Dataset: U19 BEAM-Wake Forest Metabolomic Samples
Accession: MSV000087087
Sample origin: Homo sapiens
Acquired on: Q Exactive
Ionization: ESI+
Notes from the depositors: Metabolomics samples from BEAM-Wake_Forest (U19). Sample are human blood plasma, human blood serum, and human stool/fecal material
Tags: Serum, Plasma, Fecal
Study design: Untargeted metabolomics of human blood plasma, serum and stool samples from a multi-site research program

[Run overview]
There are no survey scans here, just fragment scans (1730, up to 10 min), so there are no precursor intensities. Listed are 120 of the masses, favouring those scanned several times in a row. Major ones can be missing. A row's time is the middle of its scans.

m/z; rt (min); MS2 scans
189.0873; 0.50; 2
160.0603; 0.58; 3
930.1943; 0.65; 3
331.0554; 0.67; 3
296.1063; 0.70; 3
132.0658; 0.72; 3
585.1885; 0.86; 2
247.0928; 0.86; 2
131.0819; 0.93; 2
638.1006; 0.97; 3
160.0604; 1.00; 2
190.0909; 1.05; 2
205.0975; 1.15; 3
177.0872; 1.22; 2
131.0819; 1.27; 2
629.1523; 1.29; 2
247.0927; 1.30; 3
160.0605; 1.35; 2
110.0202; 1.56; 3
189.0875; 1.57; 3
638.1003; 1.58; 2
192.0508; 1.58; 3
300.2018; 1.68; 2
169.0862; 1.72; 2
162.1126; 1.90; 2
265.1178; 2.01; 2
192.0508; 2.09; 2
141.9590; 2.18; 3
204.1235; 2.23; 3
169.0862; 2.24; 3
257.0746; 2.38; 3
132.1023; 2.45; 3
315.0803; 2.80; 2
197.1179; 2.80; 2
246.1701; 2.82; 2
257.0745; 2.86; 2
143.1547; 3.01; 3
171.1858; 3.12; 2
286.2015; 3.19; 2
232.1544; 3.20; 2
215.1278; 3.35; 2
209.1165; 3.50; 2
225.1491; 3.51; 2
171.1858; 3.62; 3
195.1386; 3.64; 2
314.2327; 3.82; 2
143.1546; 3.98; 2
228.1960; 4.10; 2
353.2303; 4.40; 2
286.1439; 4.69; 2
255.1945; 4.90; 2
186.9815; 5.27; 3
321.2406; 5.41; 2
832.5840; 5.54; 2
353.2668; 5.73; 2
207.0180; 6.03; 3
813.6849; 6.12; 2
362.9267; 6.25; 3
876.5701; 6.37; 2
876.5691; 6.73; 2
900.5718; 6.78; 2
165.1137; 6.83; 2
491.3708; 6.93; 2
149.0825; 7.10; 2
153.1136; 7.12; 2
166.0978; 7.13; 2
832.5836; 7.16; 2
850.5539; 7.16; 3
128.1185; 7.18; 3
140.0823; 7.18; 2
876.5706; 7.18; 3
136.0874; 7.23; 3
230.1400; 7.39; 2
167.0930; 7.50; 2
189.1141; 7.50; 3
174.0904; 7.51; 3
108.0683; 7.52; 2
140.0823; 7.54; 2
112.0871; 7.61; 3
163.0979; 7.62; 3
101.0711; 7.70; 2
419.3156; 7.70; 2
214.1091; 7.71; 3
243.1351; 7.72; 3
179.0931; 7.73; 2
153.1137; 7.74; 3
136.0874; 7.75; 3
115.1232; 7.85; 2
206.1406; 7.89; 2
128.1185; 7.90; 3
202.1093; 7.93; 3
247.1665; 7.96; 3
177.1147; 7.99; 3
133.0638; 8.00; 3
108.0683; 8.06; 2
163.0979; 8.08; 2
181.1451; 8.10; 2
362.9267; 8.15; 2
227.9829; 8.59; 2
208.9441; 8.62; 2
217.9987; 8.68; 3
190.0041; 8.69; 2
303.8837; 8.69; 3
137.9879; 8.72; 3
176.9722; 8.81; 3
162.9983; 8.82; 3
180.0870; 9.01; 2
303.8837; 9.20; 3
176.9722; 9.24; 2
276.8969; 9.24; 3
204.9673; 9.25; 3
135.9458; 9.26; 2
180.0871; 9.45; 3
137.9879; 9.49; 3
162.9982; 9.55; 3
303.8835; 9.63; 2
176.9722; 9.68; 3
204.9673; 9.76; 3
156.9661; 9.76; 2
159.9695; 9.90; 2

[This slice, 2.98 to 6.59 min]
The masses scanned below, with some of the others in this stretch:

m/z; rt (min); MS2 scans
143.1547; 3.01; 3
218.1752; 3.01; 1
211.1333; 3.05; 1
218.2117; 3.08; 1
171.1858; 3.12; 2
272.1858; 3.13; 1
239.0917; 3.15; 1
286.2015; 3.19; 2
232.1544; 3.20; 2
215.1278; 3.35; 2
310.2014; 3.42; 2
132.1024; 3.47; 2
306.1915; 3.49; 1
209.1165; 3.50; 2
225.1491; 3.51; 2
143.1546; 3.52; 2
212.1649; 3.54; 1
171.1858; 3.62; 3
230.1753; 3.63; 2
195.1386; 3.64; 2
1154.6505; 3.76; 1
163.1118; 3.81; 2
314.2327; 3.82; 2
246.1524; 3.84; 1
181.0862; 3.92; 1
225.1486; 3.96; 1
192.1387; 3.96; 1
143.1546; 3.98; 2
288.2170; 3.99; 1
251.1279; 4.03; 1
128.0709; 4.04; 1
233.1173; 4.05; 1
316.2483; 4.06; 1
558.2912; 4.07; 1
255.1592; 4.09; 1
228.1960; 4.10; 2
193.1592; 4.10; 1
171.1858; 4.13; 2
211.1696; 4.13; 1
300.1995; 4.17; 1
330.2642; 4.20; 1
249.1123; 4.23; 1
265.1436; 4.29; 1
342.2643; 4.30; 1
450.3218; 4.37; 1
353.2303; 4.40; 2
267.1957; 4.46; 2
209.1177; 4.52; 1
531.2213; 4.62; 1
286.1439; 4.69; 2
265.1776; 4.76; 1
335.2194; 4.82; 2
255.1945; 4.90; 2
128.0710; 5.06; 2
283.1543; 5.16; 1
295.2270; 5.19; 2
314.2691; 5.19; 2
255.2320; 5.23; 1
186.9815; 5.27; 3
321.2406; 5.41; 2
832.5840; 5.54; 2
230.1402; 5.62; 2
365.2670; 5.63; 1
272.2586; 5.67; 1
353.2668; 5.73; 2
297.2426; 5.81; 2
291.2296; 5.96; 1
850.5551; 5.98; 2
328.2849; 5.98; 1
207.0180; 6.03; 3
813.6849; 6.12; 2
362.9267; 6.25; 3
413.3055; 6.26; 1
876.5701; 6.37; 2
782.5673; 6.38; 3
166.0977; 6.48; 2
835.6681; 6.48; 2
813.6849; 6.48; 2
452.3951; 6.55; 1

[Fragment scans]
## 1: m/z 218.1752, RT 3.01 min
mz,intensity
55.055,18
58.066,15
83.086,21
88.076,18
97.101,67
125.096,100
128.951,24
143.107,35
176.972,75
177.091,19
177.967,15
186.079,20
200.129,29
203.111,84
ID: C11H24NO3+; most likely C11H20O3 as [M+NH4]+. No structure assigned.

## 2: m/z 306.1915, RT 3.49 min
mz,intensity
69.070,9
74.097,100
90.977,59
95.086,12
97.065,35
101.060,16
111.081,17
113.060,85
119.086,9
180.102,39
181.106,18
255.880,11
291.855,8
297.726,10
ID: Best ion formula, uncertain: C14H28NO6+. This scan alone may not settle the call. (p = 0.81).
Assigned peaks:
- 119.086 C9H11+
- 113.060 C6H9O2+ (loss of C8H19NO4)
- 111.081 C7H11O+ (loss of C7H17NO5)
- 101.060 C5H9O2+
- 97.065 C6H9O+
- 95.086 C7H11+
- 69.070 C5H9+

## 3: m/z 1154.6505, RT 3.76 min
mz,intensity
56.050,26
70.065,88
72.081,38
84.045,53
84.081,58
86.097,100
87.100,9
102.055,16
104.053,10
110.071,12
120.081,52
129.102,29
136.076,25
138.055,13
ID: Small ions: 138.055 C7H8NO2+, 136.076 C8H10NO+, 129.102 C6H13N2O+, 120.081 C8H10N+, 110.071 C5H8N3+, 102.055 C4H8NO2+, 86.097 C5H12N+, 84.081 C5H10N+, 84.045 C4H6NO+, 72.081 C4H10N+, 70.065 C4H8N+, 56.050 C3H6N+. Commonly read as 136.076 (tyrosine immonium), 120.081 (phenylalanine immonium), 86.097 (leucine or isoleucine immonium), though other structures fit. No confident formula. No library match.

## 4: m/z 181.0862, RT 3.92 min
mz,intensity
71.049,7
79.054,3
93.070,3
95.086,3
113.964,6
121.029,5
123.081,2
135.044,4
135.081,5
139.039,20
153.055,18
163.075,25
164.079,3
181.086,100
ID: The ion is C10H13O3+. (p = 1.00).
Assigned peaks:
- 181.086 precursor
- 163.075 C10H11O2+ (loss of H2O)
- 153.055 C8H9O3+ (loss of C2H4)
- 139.039 C7H7O3+ (loss of C3H6)
- 135.081 C9H11O+ (loss of CH2O2)
- 135.044 C8H7O2+ (loss of C2H6O)
- 123.081 C8H11O+ (loss of C2H2O2)
- 121.029 C7H5O2+ (loss of C3H8O)
- 95.086 C7H11+ (loss of C3H2O3)
- 93.070 C7H9+ (loss of C3H4O3)
- 79.054 C6H7+ (loss of C4H6O3)
- 71.049 C4H7O+ (loss of C6H6O2)

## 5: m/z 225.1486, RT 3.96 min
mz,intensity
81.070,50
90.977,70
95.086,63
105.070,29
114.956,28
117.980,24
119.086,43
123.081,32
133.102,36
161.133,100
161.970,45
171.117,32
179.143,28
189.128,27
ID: The ion is C13H21O3+. (p = 1.00).
Assigned peaks:
- 189.128 C13H17O+ (loss of 2 H2O)
- 179.143 C12H19O+ (loss of CH2O2)
- 171.117 C13H15+ (loss of 3 H2O)
- 161.133 C12H17+ (loss of CH2O2 + H2O)
- 133.102 C10H13+ (loss of C3H8O3)
- 123.081 C8H11O+ (loss of C5H10O2)
- 119.086 C9H11+ (loss of C4H10O3)
- 105.070 C8H9+ (loss of C5H12O3)
- 95.086 C7H11+ (loss of C6H10O3)
- 81.070 C6H9+ (loss of C7H12O3)

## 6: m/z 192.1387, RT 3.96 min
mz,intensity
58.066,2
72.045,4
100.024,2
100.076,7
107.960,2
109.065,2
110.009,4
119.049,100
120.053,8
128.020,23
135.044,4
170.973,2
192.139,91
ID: The ion is C12H18NO+. (p = 1.00).
Assigned peaks:
- 192.139 precursor
- 119.049 C8H7O+ (loss of C4H11N)
- 100.076 C5H10NO+ (loss of C7H8)
- 72.045 C3H6NO+ (loss of C9H12)

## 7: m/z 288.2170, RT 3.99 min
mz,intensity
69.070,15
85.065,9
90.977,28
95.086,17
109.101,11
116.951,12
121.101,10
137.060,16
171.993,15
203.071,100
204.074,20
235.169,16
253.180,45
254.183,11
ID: Best ion formula, uncertain: C15H30NO4+. Some main peaks are unassigned, so the spectrum may be mixed.

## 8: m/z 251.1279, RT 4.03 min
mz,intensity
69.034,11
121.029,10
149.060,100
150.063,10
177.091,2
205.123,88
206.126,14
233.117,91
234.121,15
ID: C14H19O4+; most likely C14H18O4 as [M+H]+. No structure assigned. (p = 0.99). Likely class: Organooxygen compounds.
Assigned peaks:
- 233.117 C14H17O3+ (loss of H2O)
- 205.123 C13H17O2+ (loss of CH2O2)
- 149.060 C9H9O2+ (loss of C5H10O2)
- 121.029 C7H5O2+ (loss of C7H14O2)
- 69.034 C4H5O+ (loss of C10H14O3)
Structure candidates for C14H18O4 [M+H]+, most likely first:
- 5-(4-ethoxyphenyl)-3-methyl-5-oxopentanoic acid, CCOc1ccc(C(=O)CC(C)CC(=O)O)cc1 0.22
- 6-(4-ethoxyphenyl)-6-oxohexanoic acid, CCOc1ccc(C(=O)CCCCC(=O)O)cc1 0.17
- none of these 0.61

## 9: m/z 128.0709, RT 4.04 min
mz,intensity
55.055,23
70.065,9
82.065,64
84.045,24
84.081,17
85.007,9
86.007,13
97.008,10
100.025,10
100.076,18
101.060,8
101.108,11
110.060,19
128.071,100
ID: The ion is C6H10NO2+. (p = 1.00).
Assigned peaks:
- 128.071 precursor
- 110.060 C6H8NO+ (loss of H2O)
- 101.060 C5H9O2+ (loss of HCN)
- 100.076 C5H10NO+ (loss of CO)
- 84.081 C5H10N+ (loss of CO2)
- 84.045 C4H6NO+ (loss of C2H4O)
- 82.065 C5H8N+ (loss of CH2O2)
- 70.065 C4H8N+ (loss of C2H2O2)
- 55.055 C4H7+ (loss of C2H3NO2)
Structure candidates for C6H11NO3 [M+H-H2O]+, most likely first:
- Allysine, NC(CCCC=O)C(=O)O 0.09
- 4-amino-5-oxohexanoic acid, CC(=O)C(N)CCC(=O)O 0.05
- none of these 0.86

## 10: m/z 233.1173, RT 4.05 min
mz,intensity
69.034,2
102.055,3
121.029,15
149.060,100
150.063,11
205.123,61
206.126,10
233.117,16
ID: Comes out with scan 8, and together they fit one molecule, C14H18O4, as [M+H]+ there and [M+H-H2O]+ here. That would make the ion C14H17O3+.
Assigned peaks:
- 233.117 precursor
- 205.123 C13H17O2+ (loss of CO)
- 149.060 C9H9O2+ (loss of C5H8O)
- 121.029 C7H5O2+ (loss of C7H12O)

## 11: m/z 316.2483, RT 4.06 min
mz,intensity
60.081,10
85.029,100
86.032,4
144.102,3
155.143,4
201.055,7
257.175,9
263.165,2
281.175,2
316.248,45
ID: C17H33NO4, seen as [M+H]+: CAR 10:0.
Assigned peaks:
- 316.248 precursor
- 257.175 C14H25O4+ (loss of C3H9N)
- 155.143 C10H19O+ (loss of C7H15NO3)
- 144.102 C7H14NO2+ (loss of C10H20O2)
- 85.029 C4H5O2+
- 60.081 C3H10N+

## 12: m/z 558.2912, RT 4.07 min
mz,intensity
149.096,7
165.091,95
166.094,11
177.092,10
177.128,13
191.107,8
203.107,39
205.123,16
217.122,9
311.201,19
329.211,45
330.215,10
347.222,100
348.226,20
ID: C27H44NO11+; most likely C27H40O11 as [M+NH4]+. No structure assigned. (p = 0.98).
Assigned peaks:
- 347.222 C21H31O4+
- 329.211 C21H29O3+
- 217.122 C14H17O2+
- 205.123 C13H17O2+
- 203.107 C13H15O2+
- 191.107 C12H15O2+
- 177.128 C12H17O+
- 177.092 C11H13O2+
- 165.091 C10H13O2+
- 149.096 C10H13O+

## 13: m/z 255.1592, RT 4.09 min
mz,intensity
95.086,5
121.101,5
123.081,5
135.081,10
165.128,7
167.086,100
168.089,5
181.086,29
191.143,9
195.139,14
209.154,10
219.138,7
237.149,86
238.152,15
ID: C14H23O4+; most likely C14H22O4 as [M+H]+. No structure assigned. (p = 0.96).
Assigned peaks:
- 237.149 C14H21O3+ (loss of H2O)
- 219.138 C14H19O2+ (loss of 2 H2O)
- 209.154 C13H21O2+ (loss of CH2O2)
- 195.139 C12H19O2+ (loss of C2H4O2)
- 191.143 C13H19O+ (loss of CH2O2 + H2O)
- 181.086 C10H13O3+ (loss of C4H10O)
- 167.086 C13H11+
- 165.128 C11H17O+ (loss of C3H6O3)
- 135.081 C9H11O+ (loss of C5H12O3)
- 123.081 C8H11O+ (loss of C6H12O3)
- 121.101 C9H13+ (loss of C5H10O4)
- 95.086 C7H11+ (loss of C7H12O4)

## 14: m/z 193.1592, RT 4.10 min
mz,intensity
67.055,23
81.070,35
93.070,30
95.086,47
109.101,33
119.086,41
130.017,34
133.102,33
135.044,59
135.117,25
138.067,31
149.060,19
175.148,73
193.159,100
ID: The ion is C13H21O+. (p = 0.98).
Assigned peaks:
- 193.159 precursor
- 175.148 C13H19+ (loss of H2O)
- 135.117 C10H15+ (loss of C3H6O)
- 133.102 C10H13+ (loss of C3H8O)
- 119.086 C9H11+ (loss of C4H10O)
- 109.101 C8H13+ (loss of C5H8O)
- 95.086 C7H11+ (loss of C6H10O)
- 93.070 C7H9+ (loss of C6H12O)
- 81.070 C6H9+ (loss of C7H12O)
- 67.055 C5H7+ (loss of C8H14O)
Structure candidates for C13H20O [M+H]+, most likely first:
- trideca-4,7,10-trienal, CCC=CCC=CCC=CCCC=O 0.10
- none of these 0.90

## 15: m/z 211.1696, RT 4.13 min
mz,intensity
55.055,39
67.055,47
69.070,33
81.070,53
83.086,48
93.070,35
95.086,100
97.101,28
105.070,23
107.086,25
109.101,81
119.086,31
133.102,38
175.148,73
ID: The ion is C13H23O2+. (p = 1.00).
Assigned peaks:
- 175.148 C13H19+ (loss of 2 H2O)
- 133.102 C10H13+
- 109.101 C8H13+ (loss of C5H10O2)
- 107.086 C8H11+ (loss of C5H12O2)
- 105.070 C8H9+
- 97.101 C7H13+ (loss of C6H10O2)
- 95.086 C7H11+ (loss of C6H12O2)
- 93.070 C7H9+ (loss of C6H14O2)
- 83.086 C6H11+ (loss of C7H12O2)
- 81.070 C6H9+ (loss of C7H14O2)
- 69.070 C5H9+ (loss of C8H14O2)
- 67.055 C5H7+ (loss of C8H16O2)
- 55.055 C4H7+ (loss of C9H16O2)

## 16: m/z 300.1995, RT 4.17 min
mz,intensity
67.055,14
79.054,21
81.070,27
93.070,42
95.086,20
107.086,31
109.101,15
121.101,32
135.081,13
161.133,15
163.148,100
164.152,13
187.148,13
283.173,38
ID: The ion is C16H30NO2S+. (p = 0.93).
Assigned peaks:
- 283.173 C16H27O2S+ (loss of NH3)
- 187.148 C14H19+
- 163.148 C12H19+ (loss of C4H11NO2S)
- 161.133 C12H17+
- 135.081 C9H11O+
- 121.101 C9H13+ (loss of C7H17NO2S)
- 109.101 C8H13+ (loss of C8H17NO2S)
- 107.086 C8H11+ (loss of C8H19NO2S)
- 95.086 C7H11+
- 93.070 C7H9+
- 81.070 C6H9+
- 79.054 C6H7+
- 67.055 C5H7+

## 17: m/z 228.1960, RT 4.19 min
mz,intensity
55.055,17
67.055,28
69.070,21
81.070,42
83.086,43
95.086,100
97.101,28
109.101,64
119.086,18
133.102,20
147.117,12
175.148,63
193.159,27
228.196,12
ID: The ion is C13H26NO2+. (p = 1.00). Likely class: Fatty Acyls.
Assigned peaks:
- 228.196 precursor
- 193.159 C13H21O+ (loss of H2O + NH3)
- 175.148 C13H19+ (loss of 2 H2O + NH3)
- 147.117 C11H15+
- 133.102 C10H13+
- 119.086 C9H11+
- 109.101 C8H13+ (loss of C5H13NO2)
- 97.101 C7H13+ (loss of C6H13NO2)
- 95.086 C7H11+ (loss of C6H15NO2)
- 83.086 C6H11+ (loss of C7H15NO2)
- 81.070 C6H9+ (loss of C7H17NO2)
- 69.070 C5H9+ (loss of C8H17NO2)
- 67.055 C5H7+ (loss of C8H19NO2)
- 55.055 C4H7+ (loss of C9H19NO2)

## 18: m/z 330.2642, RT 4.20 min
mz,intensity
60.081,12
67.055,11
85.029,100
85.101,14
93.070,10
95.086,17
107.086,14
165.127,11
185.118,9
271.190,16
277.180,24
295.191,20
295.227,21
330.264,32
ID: Level 3: CAR 11:0 | C18H35NO4 | [M+H]+. Branching and the place of the chain on the backbone are not determined.
Assigned peaks:
- 330.264 precursor
- 295.227 C18H31O3+ (loss of H2O + NH3)
- 271.190 C15H27O4+ (loss of C3H9N)
- 185.118 C10H17O3+ (loss of C8H19NO)
- 165.127 C11H17O+
- 107.086 C8H11+
- 95.086 C7H11+
- 93.070 C7H9+
- 85.101 C6H13+
- 85.029 C4H5O2+
- 67.055 C5H7+
- 60.081 C3H10N+

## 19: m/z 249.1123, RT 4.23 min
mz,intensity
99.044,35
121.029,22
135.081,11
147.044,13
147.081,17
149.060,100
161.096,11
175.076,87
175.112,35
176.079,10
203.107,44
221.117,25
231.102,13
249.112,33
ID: C14H17O4+; most likely C14H16O4 as [M+H]+. No structure assigned. (p = 0.77).
Assigned peaks:
- 249.112 precursor
- 231.102 C14H15O3+ (loss of H2O)
- 221.117 C13H17O3+ (loss of CO)
- 203.107 C13H15O2+ (loss of CH2O2)
- 175.112 C12H15O+ (loss of C2H2O3)
- 175.076 C11H11O2+ (loss of C3H6O2)
- 161.096 C11H13O+ (loss of C3H4O3)
- 149.060 C9H9O2+ (loss of C5H8O2)
- 147.081 C10H11O+ (loss of C4H6O3)
- 147.044 C9H7O2+ (loss of C5H10O2)
- 135.081 C9H11O+ (loss of C5H6O3)
- 121.029 C7H5O2+ (loss of C7H12O2)
- 99.044 C5H7O2+ (loss of C9H10O2)

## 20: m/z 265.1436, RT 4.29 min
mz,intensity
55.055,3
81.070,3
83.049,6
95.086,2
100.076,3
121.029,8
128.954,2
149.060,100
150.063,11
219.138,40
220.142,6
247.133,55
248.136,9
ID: The ion is C15H21O4+. (p = 1.00). Likely class: Organooxygen compounds.
Assigned peaks:
- 247.133 C15H19O3+ (loss of H2O)
- 219.138 C14H19O2+ (loss of CH2O2)
- 149.060 C9H9O2+ (loss of C6H12O2)
- 121.029 C7H5O2+ (loss of C8H16O2)
- 83.049 C5H7O+ (loss of C10H14O3)

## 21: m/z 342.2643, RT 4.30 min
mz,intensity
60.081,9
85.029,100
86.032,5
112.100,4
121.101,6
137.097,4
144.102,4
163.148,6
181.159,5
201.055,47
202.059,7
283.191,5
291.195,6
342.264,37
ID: [M+H]+ of CAR 12:1, C19H35NO4 (rule-based lipid annotation). The chain is known only by its carbons and double bonds.
Assigned peaks:
- 342.264 precursor
- 283.191 C16H27O4+ (loss of C3H9N)
- 181.159 C12H21O+ (loss of C7H15NO3)
- 163.148 C12H19+ (loss of C7H17NO4)
- 144.102 C7H14NO2+ (loss of C12H22O2)
- 121.101 C9H13+
- 85.029 C4H5O2+
- 60.081 C3H10N+

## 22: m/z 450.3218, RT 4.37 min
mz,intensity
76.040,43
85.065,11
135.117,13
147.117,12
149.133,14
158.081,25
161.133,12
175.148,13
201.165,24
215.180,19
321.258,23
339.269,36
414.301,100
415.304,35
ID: Level 2: Glycoursodeoxycholic acid | C26H43NO5 | [M+H]+ | CC(CCC(=O)NCC(=O)O)C1CCC2C3C(O)CC4CC(O)CCC4(C)C3CCC12C Stereochemistry is not determined.
Assigned peaks:
- 414.301 C26H40NO3+ (loss of 2 H2O)
- 339.269 C24H35O+
- 321.258 C24H33+
- 215.180 C16H23+
- 201.165 C15H21+
- 175.148 C13H19+
- 161.133 C12H17+
- 158.081 C7H12NO3+ (piece *C(C)CCC(=O)NCC(=O)O)
- 149.133 C11H17+
- 147.117 C11H15+
- 135.117 C10H15+
- 85.065 C5H9O+
- 76.040 C2H6NO2+

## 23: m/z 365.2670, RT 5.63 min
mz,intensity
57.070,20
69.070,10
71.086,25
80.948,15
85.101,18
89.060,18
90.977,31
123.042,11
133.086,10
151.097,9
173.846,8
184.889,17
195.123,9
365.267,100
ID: Small ions: 151.097 C6H15O4+, 133.086 C6H13O3+, 89.060 C4H9O2+, 85.101 C6H13+, 71.086 C5H11+, 69.070 C5H9+, 57.070 C4H9+. Commonly read as 133.086 (polyethylene glycol unit), 89.060 (polyethylene glycol unit), though other structures fit. No confident formula. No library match.

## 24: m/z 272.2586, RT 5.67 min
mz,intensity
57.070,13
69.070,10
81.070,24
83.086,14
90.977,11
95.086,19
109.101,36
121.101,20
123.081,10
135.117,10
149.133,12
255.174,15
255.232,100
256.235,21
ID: C16H34NO2+; most likely C16H30O2 as [M+NH4]+. No structure assigned. (p = 0.91).
Assigned peaks:
- 255.232 C16H31O2+ (loss of NH3)
- 149.133 C11H17+
- 135.117 C10H15+
- 123.081 C8H11O+
- 121.101 C9H13+
- 109.101 C8H13+
- 95.086 C7H11+
- 83.086 C6H11+ (loss of C10H23NO2)
- 81.070 C6H9+
- 69.070 C5H9+
- 57.070 C4H9+

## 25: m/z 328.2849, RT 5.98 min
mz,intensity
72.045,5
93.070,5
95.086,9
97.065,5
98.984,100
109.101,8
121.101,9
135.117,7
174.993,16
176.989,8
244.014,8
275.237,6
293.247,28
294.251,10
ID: Best ion formula, uncertain: C19H38NO3+. Some main peaks are unassigned, so the spectrum may be mixed.

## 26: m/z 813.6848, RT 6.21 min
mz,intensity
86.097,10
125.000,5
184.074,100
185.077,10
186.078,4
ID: sphingomyelin; SM 42:2;O2; C47H93N2O6P; [M+H]+. Only the total of carbons and double bonds is known.
Assigned peaks:
- 184.074 C5H15NO4P+
- 125.000 C2H6O4P+
- 86.097 C5H12N+

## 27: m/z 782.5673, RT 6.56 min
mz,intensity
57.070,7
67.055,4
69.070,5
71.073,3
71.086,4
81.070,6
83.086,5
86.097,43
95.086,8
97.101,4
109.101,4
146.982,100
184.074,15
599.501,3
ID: Lipid PC 34:1 (C42H82NO8P, [M+Na]+); chains and positions are not fixed. (p = 0.93).
Assigned peaks:
- 146.982 C2H5NaO4P+
- 95.086 C7H11+
- 86.097 C5H12N+
- 83.086 C6H11+
- 81.070 C6H9+
- 71.086 C5H11+
- 69.070 C5H9+
- 57.070 C4H9+

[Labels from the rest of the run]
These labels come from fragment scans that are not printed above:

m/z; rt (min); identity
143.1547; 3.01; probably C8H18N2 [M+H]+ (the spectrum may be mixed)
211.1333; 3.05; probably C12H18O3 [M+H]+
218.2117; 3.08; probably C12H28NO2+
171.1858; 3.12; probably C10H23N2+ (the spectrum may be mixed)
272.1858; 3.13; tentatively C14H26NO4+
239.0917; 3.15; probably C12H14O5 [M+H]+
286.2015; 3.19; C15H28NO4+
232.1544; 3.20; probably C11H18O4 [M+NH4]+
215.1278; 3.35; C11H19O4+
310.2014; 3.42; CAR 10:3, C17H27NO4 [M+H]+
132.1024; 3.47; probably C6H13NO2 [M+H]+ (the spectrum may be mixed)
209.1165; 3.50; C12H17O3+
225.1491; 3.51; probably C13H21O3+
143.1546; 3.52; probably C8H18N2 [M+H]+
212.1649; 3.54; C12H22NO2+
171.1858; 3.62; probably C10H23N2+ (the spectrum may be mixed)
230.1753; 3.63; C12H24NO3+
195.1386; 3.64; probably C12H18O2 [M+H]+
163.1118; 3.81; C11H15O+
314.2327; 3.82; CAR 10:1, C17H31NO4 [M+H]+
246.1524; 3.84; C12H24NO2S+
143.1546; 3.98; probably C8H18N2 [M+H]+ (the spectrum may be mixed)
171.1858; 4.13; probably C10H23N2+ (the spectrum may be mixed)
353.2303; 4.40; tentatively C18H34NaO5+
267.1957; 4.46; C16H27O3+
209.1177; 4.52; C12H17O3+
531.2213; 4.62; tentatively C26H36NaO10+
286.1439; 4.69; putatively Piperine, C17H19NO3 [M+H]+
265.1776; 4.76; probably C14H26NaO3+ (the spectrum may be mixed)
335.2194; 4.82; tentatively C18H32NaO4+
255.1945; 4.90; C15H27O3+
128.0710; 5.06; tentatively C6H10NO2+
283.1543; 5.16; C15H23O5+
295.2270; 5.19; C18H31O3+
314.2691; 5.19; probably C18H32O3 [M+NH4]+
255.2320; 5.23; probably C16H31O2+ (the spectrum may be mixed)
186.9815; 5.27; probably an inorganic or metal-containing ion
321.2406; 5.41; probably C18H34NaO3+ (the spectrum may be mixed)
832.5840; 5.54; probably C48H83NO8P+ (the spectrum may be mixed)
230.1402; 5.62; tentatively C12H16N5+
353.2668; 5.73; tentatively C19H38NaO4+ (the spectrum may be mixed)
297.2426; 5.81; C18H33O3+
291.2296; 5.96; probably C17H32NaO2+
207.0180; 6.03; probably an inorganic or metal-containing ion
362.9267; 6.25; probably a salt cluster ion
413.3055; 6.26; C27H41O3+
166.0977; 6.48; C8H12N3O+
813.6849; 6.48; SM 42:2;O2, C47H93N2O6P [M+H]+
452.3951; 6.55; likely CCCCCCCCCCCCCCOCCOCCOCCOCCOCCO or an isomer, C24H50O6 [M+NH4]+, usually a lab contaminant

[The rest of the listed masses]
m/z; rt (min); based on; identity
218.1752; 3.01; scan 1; probably C11H20O3 [M+NH4]+
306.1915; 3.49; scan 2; tentatively C14H28NO6+
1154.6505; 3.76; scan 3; unlabelled
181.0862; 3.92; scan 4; C10H13O3+
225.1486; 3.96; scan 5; C13H21O3+
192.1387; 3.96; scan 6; C12H18NO+
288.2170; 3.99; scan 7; tentatively C15H30NO4+ (the spectrum may be mixed)
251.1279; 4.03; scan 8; probably C14H18O4 [M+H]+
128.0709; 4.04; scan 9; C6H10NO2+
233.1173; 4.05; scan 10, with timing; probably [M+H-H2O]+ of the molecule that gives 251.1279 (C14H18O4)
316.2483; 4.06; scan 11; putatively CAR 10:0, C17H33NO4 [M+H]+
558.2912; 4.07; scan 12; probably C27H40O11 [M+NH4]+
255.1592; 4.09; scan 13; probably C14H22O4 [M+H]+
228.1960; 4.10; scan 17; C13H26NO2+
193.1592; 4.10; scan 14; C13H21O+
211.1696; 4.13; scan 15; C13H23O2+
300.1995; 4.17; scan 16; C16H30NO2S+
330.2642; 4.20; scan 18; CAR 11:0, C18H35NO4 [M+H]+
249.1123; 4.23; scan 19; probably C14H16O4 [M+H]+
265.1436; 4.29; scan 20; C15H21O4+
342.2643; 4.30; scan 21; CAR 12:1, C19H35NO4 [M+H]+
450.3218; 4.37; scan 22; putatively Glycoursodeoxycholic acid, C26H43NO5 [M+H]+
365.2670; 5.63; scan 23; unlabelled
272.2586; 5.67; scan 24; probably C16H30O2 [M+NH4]+
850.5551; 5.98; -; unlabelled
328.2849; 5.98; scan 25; tentatively C19H38NO3+ (the spectrum may be mixed)
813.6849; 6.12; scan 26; SM 42:2;O2, C47H93N2O6P [M+H]+
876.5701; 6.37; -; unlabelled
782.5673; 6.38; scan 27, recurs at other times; PC 34:1, C42H82NO8P [M+Na]+ (perhaps background, or a peak's tail)
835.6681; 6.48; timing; probably [M+Na]+ of the molecule that gives 813.6849 (SM 42:2;O2)

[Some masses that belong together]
- At 4.03 min, 2 masses probably come from one molecule, C14H18O4: 251.1279 [M+H]+ and 233.1173 [M+H-H2O]+.
- At 6.48 min, 2 masses probably come from one molecule, SM 42:2;O2 (C47H93N2O6P): 813.6849 [M+H]+ and 835.6681 [M+Na]+.